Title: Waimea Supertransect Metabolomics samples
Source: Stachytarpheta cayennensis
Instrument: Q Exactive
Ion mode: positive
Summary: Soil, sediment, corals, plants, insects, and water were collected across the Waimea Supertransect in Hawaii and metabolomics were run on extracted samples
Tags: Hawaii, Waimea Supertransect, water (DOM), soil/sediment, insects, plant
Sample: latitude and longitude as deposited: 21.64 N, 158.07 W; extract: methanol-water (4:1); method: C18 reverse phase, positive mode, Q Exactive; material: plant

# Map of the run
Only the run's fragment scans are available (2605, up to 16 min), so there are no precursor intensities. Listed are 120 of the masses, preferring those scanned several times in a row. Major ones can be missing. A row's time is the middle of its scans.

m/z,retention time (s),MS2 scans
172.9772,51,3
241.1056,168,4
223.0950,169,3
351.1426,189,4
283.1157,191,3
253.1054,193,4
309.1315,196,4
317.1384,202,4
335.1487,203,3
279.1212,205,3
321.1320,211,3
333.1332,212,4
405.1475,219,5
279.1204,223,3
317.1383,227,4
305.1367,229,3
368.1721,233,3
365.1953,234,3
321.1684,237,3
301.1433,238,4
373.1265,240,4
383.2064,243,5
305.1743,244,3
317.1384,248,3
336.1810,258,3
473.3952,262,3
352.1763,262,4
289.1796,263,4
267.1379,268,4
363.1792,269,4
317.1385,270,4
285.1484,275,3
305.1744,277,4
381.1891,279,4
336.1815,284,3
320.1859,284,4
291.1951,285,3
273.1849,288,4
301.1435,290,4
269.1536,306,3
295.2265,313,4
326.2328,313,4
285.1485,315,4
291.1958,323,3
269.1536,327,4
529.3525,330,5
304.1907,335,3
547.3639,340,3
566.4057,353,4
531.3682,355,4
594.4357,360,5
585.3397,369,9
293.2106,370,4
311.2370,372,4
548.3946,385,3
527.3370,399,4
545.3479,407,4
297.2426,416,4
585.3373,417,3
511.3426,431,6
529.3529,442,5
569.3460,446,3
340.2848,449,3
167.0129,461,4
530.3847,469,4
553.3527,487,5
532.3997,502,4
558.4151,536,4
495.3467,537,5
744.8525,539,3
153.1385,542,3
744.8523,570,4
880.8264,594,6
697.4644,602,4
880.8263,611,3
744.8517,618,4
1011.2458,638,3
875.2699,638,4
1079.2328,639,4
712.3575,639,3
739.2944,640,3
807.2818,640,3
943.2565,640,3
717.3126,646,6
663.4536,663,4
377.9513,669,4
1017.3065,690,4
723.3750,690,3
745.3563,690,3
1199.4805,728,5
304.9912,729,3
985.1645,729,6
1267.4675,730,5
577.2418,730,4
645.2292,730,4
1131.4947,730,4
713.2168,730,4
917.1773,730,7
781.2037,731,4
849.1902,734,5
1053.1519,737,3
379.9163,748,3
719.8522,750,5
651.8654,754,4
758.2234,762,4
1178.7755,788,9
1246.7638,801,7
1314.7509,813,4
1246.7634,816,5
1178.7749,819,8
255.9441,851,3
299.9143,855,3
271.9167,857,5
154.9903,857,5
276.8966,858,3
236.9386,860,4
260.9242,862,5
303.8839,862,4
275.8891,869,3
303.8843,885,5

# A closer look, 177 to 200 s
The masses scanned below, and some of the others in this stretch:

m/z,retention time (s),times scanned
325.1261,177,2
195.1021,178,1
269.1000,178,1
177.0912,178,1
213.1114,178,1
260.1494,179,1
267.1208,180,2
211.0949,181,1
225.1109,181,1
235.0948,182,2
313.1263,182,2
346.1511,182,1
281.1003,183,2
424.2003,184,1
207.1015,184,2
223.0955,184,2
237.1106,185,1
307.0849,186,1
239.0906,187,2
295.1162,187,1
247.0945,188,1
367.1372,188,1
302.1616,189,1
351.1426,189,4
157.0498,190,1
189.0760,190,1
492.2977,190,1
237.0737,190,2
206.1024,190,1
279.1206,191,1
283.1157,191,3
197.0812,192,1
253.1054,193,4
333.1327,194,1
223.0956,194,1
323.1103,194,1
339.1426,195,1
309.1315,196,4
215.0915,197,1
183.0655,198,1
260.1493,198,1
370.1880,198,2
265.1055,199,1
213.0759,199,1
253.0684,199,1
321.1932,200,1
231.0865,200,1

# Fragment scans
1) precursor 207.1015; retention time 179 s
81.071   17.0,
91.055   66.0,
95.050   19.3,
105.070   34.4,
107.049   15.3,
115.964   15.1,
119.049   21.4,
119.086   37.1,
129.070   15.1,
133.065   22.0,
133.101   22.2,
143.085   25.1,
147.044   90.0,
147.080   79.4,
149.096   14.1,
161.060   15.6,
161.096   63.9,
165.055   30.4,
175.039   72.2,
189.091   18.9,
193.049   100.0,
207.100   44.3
Composition C12H15O3+; not identified further. Estimated probability 0.99.
Annotated peaks: m/z 81.071 C6H9+; m/z 91.055 C7H7+; m/z 95.050 C6H7O+; m/z 105.070 C8H9+; m/z 107.049 C7H7O+; m/z 119.049 C8H7O+ (C4H8O2 lost); m/z 119.086 C9H11+ (C3H4O3 lost); m/z 129.070 C10H9+ (C2H6O3 lost); m/z 133.065 C9H9O+ (C3H6O2 lost); m/z 133.101 C10H13+ (C2H2O3 lost); m/z 143.085 C11H11+ (CH2O2 + H2O lost); m/z 147.044 C9H7O2+ (C3H8O lost); m/z 147.080 C10H11O+ (C2H4O2 lost); m/z 149.096 C10H13O+ (C2H2O2 lost); m/z 161.060 C10H9O2+ (C2H6O lost); m/z 161.096 C11H13O+ (CH2O2 lost); m/z 165.055 C9H9O3+ (C3H6 lost); m/z 189.091 C12H13O2+ (H2O lost); m/z 207.100 C12H15O3+ precursor

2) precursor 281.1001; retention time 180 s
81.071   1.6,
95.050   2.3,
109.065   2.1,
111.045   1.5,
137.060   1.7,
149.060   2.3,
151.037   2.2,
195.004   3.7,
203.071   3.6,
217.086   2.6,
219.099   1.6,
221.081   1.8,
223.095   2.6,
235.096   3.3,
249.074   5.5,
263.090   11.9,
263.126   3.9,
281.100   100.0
Best ion formula, uncertain: C12H18NaO6+. Estimated probability 0.72.
Annotated peaks: m/z 81.071 C6H9+; m/z 95.050 C6H7O+; m/z 109.065 C7H9O+; m/z 111.045 C6H7O2+; m/z 137.060 C8H9O2+; m/z 149.060 C9H9O2+; m/z 151.037 C6H8NaO3+; m/z 203.071 C12H11O3+; m/z 221.081 C12H13O4+; m/z 223.095 C10H16NaO4+ (C2H2O2 lost); m/z 249.074 C11H14NaO5+ (CH4O lost); m/z 263.090 C12H16NaO5+ (H2O lost); m/z 281.100 C12H18NaO6+ precursor

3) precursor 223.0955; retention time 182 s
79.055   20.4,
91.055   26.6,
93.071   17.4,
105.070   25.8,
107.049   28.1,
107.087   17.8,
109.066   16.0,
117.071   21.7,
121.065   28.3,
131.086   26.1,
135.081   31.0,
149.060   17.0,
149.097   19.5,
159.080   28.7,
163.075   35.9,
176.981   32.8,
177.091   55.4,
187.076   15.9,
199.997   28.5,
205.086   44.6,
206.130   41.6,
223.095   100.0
Precursor loses H2O to 205.086, CH2O2 to 177.091, C2H4O2 to 163.075, CH2O2 + H2O to 159.080. Low-mass fragments fit 149.097 C10H13O+, 135.081 C9H11O+, 131.086 C10H11+, 121.065 C8H9O+, 117.071 C9H9+, 109.066 C7H9O+, 107.049 C7H7O+, 105.070 C8H9+, 93.071 C7H9+, 91.055 C7H7+. Possible markers: 91.055 (benzyl or tropylium).

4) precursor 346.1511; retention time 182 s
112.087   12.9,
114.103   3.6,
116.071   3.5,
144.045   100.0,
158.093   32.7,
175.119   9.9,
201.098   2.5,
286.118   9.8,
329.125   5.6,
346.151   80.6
Ion C16H20N5O4+, likely [M+H]+ of C16H19N5O4; structure open. Estimated probability 0.86. Class: Carboxylic acids and derivatives.
Possible structures for C16H19N5O4 [M+H]+ (probability): N=C(N)NCCCC(NC(=O)C(=O)c1c[nH]c2ccccc12)C(=O)O: 25%; N=C(N)NCCCC(NC(=O)CC1=c2ccccc2=NC1=O)C(=O)O (in silico): 4%; none of these: 71%
Annotated peaks: m/z 112.087 C5H10N3+; m/z 144.045 C9H6NO+; m/z 158.093 C6H12N3O2+; m/z 175.119 C6H15N4O2+; m/z 286.118 C15H16N3O3+ (CH4N2O lost); m/z 329.125 C16H17N4O4+ (NH3 lost); m/z 346.151 C16H20N5O4+ precursor

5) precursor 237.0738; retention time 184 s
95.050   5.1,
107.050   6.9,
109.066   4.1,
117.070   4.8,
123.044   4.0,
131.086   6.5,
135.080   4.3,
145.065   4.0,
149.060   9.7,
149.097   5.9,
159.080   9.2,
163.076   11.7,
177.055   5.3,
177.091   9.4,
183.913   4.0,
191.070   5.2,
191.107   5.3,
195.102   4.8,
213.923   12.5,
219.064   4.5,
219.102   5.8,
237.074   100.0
Precursor loses H2O to 219.064. Low-mass fragments fit 123.044 C7H7O2+, 109.066 C7H9O+, 107.050 C7H7O+, 95.050 C6H7O+.

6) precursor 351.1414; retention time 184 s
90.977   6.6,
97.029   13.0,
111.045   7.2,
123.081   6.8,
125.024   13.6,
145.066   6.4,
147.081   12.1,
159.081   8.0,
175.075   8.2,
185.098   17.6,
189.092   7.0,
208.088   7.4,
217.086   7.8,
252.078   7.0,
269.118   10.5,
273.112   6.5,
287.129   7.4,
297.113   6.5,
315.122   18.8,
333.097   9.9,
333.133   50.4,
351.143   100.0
Best ion formula, uncertain: C16H24NaO7+. Estimated probability 0.59.
Annotated peaks: m/z 97.029 C5H5O2+; m/z 111.045 C6H7O2+; m/z 123.081 C8H11O+; m/z 125.024 C6H5O3+; m/z 145.066 C10H9O+; m/z 147.081 C10H11O+; m/z 159.081 C11H11O+; m/z 175.075 C11H11O2+; m/z 189.092 C12H13O2+; m/z 208.088 C15H12O+•; m/z 217.086 C13H13O3+; m/z 273.112 C16H17O4+; m/z 333.133 C16H22NaO6+ (H2O lost); m/z 351.143 C16H24NaO7+ precursor

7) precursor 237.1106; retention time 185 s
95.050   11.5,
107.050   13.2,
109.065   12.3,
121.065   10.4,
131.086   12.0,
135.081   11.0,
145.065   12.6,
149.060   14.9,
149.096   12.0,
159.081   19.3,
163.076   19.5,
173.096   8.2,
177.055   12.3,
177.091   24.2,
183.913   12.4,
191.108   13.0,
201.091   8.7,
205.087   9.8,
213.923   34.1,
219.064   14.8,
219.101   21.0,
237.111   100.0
Precursor loses H2O to 219.101, 2 H2O to 201.091. Low-mass fragments fit 149.096 C10H13O+, 135.081 C9H11O+, 131.086 C10H11+, 109.065 C7H9O+, 95.050 C6H7O+.

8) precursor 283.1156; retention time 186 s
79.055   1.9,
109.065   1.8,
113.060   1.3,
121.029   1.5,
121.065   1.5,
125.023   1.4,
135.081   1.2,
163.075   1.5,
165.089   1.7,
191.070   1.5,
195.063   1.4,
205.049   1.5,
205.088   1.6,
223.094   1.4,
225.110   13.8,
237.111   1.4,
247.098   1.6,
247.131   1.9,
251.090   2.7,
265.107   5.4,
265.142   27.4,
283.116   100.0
Best ion formula, uncertain: C12H20NaO6+.

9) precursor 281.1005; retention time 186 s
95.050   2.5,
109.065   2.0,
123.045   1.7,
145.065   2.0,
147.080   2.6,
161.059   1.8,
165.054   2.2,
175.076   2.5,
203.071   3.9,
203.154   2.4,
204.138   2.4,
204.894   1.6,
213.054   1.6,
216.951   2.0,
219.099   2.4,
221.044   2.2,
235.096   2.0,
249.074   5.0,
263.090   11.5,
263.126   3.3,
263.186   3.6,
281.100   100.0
Precursor loses H2O to 263.090, CH2O2 to 235.096. Low-mass fragments fit 123.045 C7H7O2+, 109.065 C7H9O+, 95.050 C6H7O+.

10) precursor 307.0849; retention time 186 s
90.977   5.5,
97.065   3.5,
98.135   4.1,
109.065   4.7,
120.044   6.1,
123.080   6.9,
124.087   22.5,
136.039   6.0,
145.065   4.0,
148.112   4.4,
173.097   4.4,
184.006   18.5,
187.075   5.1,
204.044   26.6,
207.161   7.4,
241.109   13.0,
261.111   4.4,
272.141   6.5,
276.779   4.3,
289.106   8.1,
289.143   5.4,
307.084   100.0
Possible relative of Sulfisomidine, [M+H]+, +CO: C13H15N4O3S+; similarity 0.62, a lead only. Low-mass fragments fit 148.112 C10H14N+, 124.087 C6H10N3+, 109.065 C7H9O+.

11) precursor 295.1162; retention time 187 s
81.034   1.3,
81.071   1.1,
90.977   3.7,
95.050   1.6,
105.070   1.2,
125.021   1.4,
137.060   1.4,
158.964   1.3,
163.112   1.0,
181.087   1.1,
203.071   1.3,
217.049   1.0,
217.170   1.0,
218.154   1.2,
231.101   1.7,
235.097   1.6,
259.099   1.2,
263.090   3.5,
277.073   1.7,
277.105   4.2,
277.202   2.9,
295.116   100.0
Precursor loses H2O to 277.105, CH4O to 263.090, C2H4O2 to 235.097, CH2O2 + H2O to 231.101. Low-mass fragments fit 105.070 C8H9+, 95.050 C6H7O+, 81.071 C6H9+.

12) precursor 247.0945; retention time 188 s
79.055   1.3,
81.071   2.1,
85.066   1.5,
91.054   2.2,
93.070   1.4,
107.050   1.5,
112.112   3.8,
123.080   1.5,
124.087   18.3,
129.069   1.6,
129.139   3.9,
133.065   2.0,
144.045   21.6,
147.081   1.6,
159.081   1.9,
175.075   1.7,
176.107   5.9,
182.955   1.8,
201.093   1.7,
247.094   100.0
Low-mass fragments fit 124.087 C6H10N3+, 112.112 C7H14N+, 107.050 C7H7O+, 93.070 C7H9+, 91.054 C7H7+, 81.071 C6H9+, 79.055 C6H7+.

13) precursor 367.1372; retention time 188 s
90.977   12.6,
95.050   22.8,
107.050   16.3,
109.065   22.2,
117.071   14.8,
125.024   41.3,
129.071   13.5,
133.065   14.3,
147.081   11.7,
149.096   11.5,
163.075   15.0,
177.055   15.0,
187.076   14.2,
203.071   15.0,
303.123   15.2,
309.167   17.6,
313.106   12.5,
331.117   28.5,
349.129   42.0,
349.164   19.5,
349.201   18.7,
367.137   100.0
Ion C18H23O8+, likely [M+H]+ of C18H22O8; structure open. A better scan would help confirm this. Estimated probability 0.71.
Possible structures for C18H22O8 [M+H]+ (probability): CC(O)C1OC(=O)CC2=C1C(O)C1OC(=O)C3(C)C(O)C4OC4C2(C)C13: 8%; CC(O)c1oc(=O)cc2c1CC1OC(=O)C3(C)C(O)C(O)C(O)C2(C)C13 (in silico): 3%; none of these: 89%
Annotated peaks: m/z 95.050 C6H7O+; m/z 107.050 C7H7O+; m/z 109.065 C7H9O+; m/z 117.071 C9H9+; m/z 125.024 C6H5O3+; m/z 129.071 C10H9+; m/z 133.065 C9H9O+; m/z 147.081 C10H11O+; m/z 149.096 C10H13O+; m/z 163.075 C10H11O2+; m/z 177.055 C10H9O3+; m/z 187.076 C12H11O2+; m/z 203.071 C12H11O3+; m/z 303.123 C17H19O5+ (CH2O2 + H2O lost); m/z 331.117 C18H19O6+ (2 H2O lost); m/z 349.129 C18H21O7+ (H2O lost); m/z 367.137 C18H23O8+ precursor

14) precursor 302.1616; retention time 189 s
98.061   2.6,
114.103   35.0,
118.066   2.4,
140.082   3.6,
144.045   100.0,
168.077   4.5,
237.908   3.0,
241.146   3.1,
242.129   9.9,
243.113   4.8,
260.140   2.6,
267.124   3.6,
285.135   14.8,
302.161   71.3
Ion C15H20N5O2+, likely [M+H]+ of C15H19N5O2; structure open. Estimated probability 0.97. Class: Indoles and derivatives.
Possible structures for C15H19N5O2 [M+H]+ (probability): N=C(N)NCCCCNC(=O)C(=O)c1c[nH]c2ccccc12 (in silico): 19%; none of these: 81%
Annotated peaks: m/z 114.103 C5H12N3+; m/z 144.045 C9H6NO+; m/z 168.077 C7H10N3O2+; m/z 242.129 C14H16N3O+ (CH4N2O lost); m/z 243.113 C14H15N2O2+ (CH5N3 lost); m/z 285.135 C15H17N4O2+ (NH3 lost); m/z 302.161 C15H20N5O2+ precursor

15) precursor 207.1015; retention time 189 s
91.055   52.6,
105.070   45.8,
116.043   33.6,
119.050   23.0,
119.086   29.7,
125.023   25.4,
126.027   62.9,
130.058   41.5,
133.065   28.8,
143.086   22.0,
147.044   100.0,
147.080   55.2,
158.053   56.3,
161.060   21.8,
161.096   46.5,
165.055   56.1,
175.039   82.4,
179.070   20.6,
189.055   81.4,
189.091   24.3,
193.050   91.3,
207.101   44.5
Composition C12H15O3+; not identified further. Estimated probability 0.99.
Annotated peaks: m/z 91.055 C7H7+; m/z 105.070 C8H9+; m/z 119.050 C8H7O+ (C4H8O2 lost); m/z 119.086 C9H11+ (C3H4O3 lost); m/z 125.023 C6H5O3+ (C6H10 lost); m/z 133.065 C9H9O+ (C3H6O2 lost); m/z 143.086 C11H11+ (CH2O2 + H2O lost); m/z 147.044 C9H7O2+ (C3H8O lost); m/z 147.080 C10H11O+ (C2H4O2 lost); m/z 161.060 C10H9O2+ (C2H6O lost); m/z 161.096 C11H13O+ (CH2O2 lost); m/z 165.055 C9H9O3+ (C3H6 lost); m/z 179.070 C10H11O3+ (C2H4 lost); m/z 189.091 C12H13O2+ (H2O lost); m/z 207.101 C12H15O3+ precursor

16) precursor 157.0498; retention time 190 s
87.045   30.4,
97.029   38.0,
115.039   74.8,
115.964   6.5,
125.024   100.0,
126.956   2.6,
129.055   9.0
Composition C7H9O4+; not identified further. Estimated probability 1.00.
Annotated peaks: m/z 87.045 C4H7O2+ (C3H2O2 lost); m/z 97.029 C5H5O2+ (C2H4O2 lost); m/z 115.039 C5H7O3+ (C2H2O lost); m/z 125.024 C6H5O3+ (CH4O lost); m/z 129.055 C6H9O3+ (CO lost)

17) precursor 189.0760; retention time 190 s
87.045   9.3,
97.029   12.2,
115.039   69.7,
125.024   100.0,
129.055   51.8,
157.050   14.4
Ion C8H13O5+, likely [M+H]+ of C8H12O5; structure open. Estimated probability 0.91.
Annotated peaks: m/z 87.045 C4H7O2+; m/z 97.029 C5H5O2+ (C3H8O3 lost); m/z 115.039 C5H7O3+ (C3H6O2 lost); m/z 125.024 C6H5O3+; m/z 129.055 C6H9O3+ (C2H4O2 lost); m/z 157.050 C7H9O4+ (CH4O lost)

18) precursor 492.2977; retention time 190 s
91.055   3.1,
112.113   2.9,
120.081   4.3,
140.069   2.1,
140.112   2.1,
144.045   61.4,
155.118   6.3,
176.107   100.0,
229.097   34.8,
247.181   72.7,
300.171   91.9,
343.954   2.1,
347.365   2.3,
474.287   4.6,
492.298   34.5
Candidate ion formulas, none certain: C28H38N5O3+, score 0.15. Low-mass fragments fit 155.118 C8H15N2O+.

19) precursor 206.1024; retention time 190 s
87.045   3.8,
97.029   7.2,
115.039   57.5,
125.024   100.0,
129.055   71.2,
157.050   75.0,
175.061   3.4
Elutes with scan 17, and the two masses fit one molecule, C8H12O5, as [M+H]+ there and [M+NH4]+ here. So this ion is probably C8H16NO5+.
Annotated peaks: m/z 97.029 C5H5O2+; m/z 115.039 C5H7O3+ (C3H9NO2 lost); m/z 125.024 C6H5O3+; m/z 129.055 C6H9O3+ (C2H7NO2 lost); m/z 157.050 C7H9O4+

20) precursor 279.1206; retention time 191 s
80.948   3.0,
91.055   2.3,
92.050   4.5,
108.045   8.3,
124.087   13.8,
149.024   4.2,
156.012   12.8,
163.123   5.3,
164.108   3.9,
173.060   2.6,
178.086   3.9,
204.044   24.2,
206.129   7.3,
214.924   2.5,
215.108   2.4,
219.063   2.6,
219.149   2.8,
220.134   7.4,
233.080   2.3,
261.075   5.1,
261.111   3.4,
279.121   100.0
Precursor loses H2O to 261.111. Low-mass fragments fit 163.123 C10H15N2+, 124.087 C6H10N3+, 108.045 C6H6NO+, 92.050 C6H6N+, 91.055 C7H7+.

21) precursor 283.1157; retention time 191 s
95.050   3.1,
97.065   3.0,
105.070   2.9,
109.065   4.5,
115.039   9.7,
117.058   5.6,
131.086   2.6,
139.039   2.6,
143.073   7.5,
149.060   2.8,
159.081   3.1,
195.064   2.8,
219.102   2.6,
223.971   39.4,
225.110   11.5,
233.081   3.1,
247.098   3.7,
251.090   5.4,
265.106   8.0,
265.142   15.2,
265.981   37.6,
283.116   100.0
Best ion formula, uncertain: C12H20NaO6+. A better scan would help confirm this.

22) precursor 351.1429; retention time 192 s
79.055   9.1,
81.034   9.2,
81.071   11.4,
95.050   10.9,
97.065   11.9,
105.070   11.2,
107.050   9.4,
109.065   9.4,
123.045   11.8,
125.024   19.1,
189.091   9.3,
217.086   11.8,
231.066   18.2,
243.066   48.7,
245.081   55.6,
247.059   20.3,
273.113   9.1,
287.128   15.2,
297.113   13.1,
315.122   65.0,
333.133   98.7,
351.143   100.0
Ion C18H23O7+, likely [M+H]+ of C18H22O7; structure open. A better scan would help confirm this. Estimated probability 0.81.
Possible structures for C18H22O7 [M+H]+ (probability): CC1C(=O)OC2CC34C5CC(C(C)(C)C)C3C(=O)OC4(C(=O)O5)C21O: 10%; CCC1OC(=O)C=C2C3(C)C(O)CC(O)C4(C)C(=O)OC(C43)C3OC213 (in silico): 6%; CC(C)C1OC(=O)C2=C1C(O)C1OC(=O)C3(C)C(O)C4OC4C2(C)C13: 5%; CC(O)C1OC(=O)C=C2C3(C)C(O)CCC4(C)C(=O)OC(C43)C3OC213: 5%; CCc1oc(=O)cc2c1CC1OC(=O)C3(C)C(O)C(O)C(O)C2(C)C13: 4%; none of these: 70%
Annotated peaks: m/z 79.055 C6H7+; m/z 81.034 C5H5O+; m/z 81.071 C6H9+; m/z 95.050 C6H7O+; m/z 97.065 C6H9O+; m/z 105.070 C8H9+; m/z 107.050 C7H7O+; m/z 109.065 C7H9O+; m/z 123.045 C7H7O2+; m/z 125.024 C6H5O3+; m/z 189.091 C12H13O2+; m/z 217.086 C13H13O3+; m/z 231.066 C13H11O4+; m/z 245.081 C14H13O4+; m/z 273.113 C16H17O4+ (C2H6O3 lost); m/z 287.128 C17H19O4+ (CH2O2 + H2O lost); m/z 297.113 C18H17O4+ (3 H2O lost); m/z 315.122 C18H19O5+ (2 H2O lost); m/z 333.133 C18H21O6+ (H2O lost); m/z 351.143 C18H23O7+ precursor

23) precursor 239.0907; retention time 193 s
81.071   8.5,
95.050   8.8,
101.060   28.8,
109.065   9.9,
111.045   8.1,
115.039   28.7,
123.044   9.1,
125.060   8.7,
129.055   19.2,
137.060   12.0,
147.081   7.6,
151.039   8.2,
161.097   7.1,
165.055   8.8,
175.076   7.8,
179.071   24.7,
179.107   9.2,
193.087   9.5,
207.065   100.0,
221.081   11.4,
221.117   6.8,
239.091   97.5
Ion C12H15O5+, likely [M+H]+ of C12H14O5; structure open. A better scan would help confirm this. Estimated probability 0.74.
Annotated peaks: m/z 81.071 C6H9+; m/z 95.050 C6H7O+; m/z 101.060 C5H9O2+; m/z 109.065 C7H9O+; m/z 111.045 C6H7O2+; m/z 115.039 C5H7O3+; m/z 123.044 C7H7O2+; m/z 125.060 C7H9O2+; m/z 129.055 C6H9O3+; m/z 137.060 C8H9O2+; m/z 147.081 C10H11O+ (C2H4O4 lost); m/z 151.039 C8H7O3+ (C4H8O2 lost); m/z 161.097 C11H13O+ (CH2O4 lost); m/z 165.055 C9H9O3+ (C3H6O2 lost); m/z 175.076 C11H11O2+ (CH2O2 + H2O lost); m/z 179.071 C10H11O3+ (C2H4O2 lost); m/z 193.087 C11H13O3+ (CH2O2 lost); m/z 207.065 C11H11O4+ (CH4O lost); m/z 221.081 C12H13O4+ (H2O lost); m/z 239.091 C12H15O5+ precursor

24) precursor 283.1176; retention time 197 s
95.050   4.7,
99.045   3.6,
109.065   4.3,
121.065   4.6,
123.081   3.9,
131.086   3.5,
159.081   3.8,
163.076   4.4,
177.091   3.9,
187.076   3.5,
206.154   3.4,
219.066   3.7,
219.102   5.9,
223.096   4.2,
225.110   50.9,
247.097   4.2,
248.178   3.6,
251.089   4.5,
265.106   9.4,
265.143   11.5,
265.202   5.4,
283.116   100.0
Precursor loses H2O to 265.106, CH2O2 + H2O to 219.102. Low-mass fragments fit 131.086 C10H11+, 123.081 C8H11O+, 121.065 C8H9O+, 109.065 C7H9O+, 99.045 C5H7O2+, 95.050 C6H7O+.

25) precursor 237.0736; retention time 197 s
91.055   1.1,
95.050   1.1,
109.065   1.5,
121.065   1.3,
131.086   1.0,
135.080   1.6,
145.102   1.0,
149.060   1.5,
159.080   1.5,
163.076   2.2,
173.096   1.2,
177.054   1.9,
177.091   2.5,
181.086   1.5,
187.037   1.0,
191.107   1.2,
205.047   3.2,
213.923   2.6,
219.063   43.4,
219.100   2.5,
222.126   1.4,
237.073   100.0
Ion C10H14NaO5+, likely [M+Na]+ of C10H14O5; structure open. Estimated probability 0.95.
Annotated peaks: m/z 163.076 C10H11O2+; m/z 177.054 C10H9O3+; m/z 205.047 C9H10NaO4+ (CH4O lost); m/z 219.063 C10H12NaO4+ (H2O lost); m/z 237.073 C10H14NaO5+ precursor

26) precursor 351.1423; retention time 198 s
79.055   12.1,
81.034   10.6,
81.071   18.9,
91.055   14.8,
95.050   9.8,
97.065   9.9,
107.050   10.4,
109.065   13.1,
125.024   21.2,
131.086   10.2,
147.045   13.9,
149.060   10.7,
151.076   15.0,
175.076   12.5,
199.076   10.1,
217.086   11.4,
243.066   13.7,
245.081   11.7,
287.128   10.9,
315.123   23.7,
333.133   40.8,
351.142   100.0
Candidate ion formulas, none certain: C18H23O7+, score 0.82. Top candidate: [M+H]+ of C18H22O7. Under C18H23O7+: fragments: 333.133 C18H21O6+, 315.123 C18H19O5+, 287.128 C17H19O4+, 245.081 C14H13O4+, 217.086 C13H13O3+, 199.076 C13H11O2+, 175.076 C11H11O2+, 151.076 C9H11O2+, 149.060 C9H9O2+, 147.045 C9H7O2+, 131.086 C10H11+, 125.024 C6H5O3+, 109.065 C7H9O+, 107.050 C7H7O+, 97.065 C6H9O+, 95.050 C6H7O+, 91.055 C7H7+, 81.071 C6H9+, 81.034 C5H5O+, 79.055 C6H7+. Precursor loses H2O to 333.133, 2 H2O to 315.123, CH2O2 + H2O to 287.128.

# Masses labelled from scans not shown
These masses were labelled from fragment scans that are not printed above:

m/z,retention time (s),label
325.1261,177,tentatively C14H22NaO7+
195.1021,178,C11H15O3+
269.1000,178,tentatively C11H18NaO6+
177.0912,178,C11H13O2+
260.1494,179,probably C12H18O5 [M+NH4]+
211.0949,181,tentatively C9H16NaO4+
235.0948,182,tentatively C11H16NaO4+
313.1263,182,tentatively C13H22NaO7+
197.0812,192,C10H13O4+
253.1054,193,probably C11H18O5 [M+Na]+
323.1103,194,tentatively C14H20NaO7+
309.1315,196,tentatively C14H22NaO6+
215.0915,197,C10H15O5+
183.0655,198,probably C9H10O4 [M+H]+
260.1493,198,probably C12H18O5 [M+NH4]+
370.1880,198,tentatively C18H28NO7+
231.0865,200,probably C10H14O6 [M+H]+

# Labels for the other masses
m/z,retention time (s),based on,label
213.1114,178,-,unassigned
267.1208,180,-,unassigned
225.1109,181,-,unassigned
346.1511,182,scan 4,probably C16H19N5O4 [M+H]+
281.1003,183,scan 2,tentatively C12H18NaO6+
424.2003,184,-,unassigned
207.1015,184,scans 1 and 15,C12H15O3+
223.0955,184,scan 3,unassigned
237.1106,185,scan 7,unassigned
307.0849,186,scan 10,unassigned
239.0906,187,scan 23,probably C12H14O5 [M+H]+
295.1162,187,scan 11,unassigned
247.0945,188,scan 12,unassigned
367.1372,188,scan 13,probably C18H22O8 [M+H]+
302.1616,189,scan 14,probably C15H19N5O2 [M+H]+
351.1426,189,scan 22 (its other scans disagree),probably C18H22O7 [M+H]+
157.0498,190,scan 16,C7H9O4+
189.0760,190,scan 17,probably C8H12O5 [M+H]+
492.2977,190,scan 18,unassigned
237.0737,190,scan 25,probably C10H14O5 [M+Na]+
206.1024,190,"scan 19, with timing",probably [M+NH4]+ of the molecule that gives 189.0760 (C8H12O5)
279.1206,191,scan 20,unassigned
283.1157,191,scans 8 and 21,tentatively C12H20NaO6+
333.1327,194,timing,probably [M+H-H2O]+ of the molecule that gives 351.1426 (C18H22O7)
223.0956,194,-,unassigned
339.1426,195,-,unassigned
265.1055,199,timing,probably [M+Na]+ of the molecule that gives 260.1493 (C12H18O5)
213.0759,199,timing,probably [M+H-H2O]+ of the molecule that gives 231.0865 (C10H14O6)
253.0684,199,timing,probably [M+Na]+ of the molecule that gives 231.0865 (C10H14O6)
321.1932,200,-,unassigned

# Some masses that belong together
- At 189 s, 2 masses probably come from one molecule, C18H22O7: 351.1426 [M+H]+ and 333.1327 [M+H-H2O]+.
- At 190 s, 2 masses probably come from one molecule, C8H12O5: 189.0760 [M+H]+ and 206.1024 [M+NH4]+.
- At 198 s, 2 masses probably come from one molecule, C12H18O5: 260.1493 [M+NH4]+ and 265.1055 [M+Na]+.
- At 200 s, 3 masses probably come from one molecule, C10H14O6: 231.0865 [M+H]+, 253.0684 [M+Na]+ and 213.0759 [M+H-H2O]+.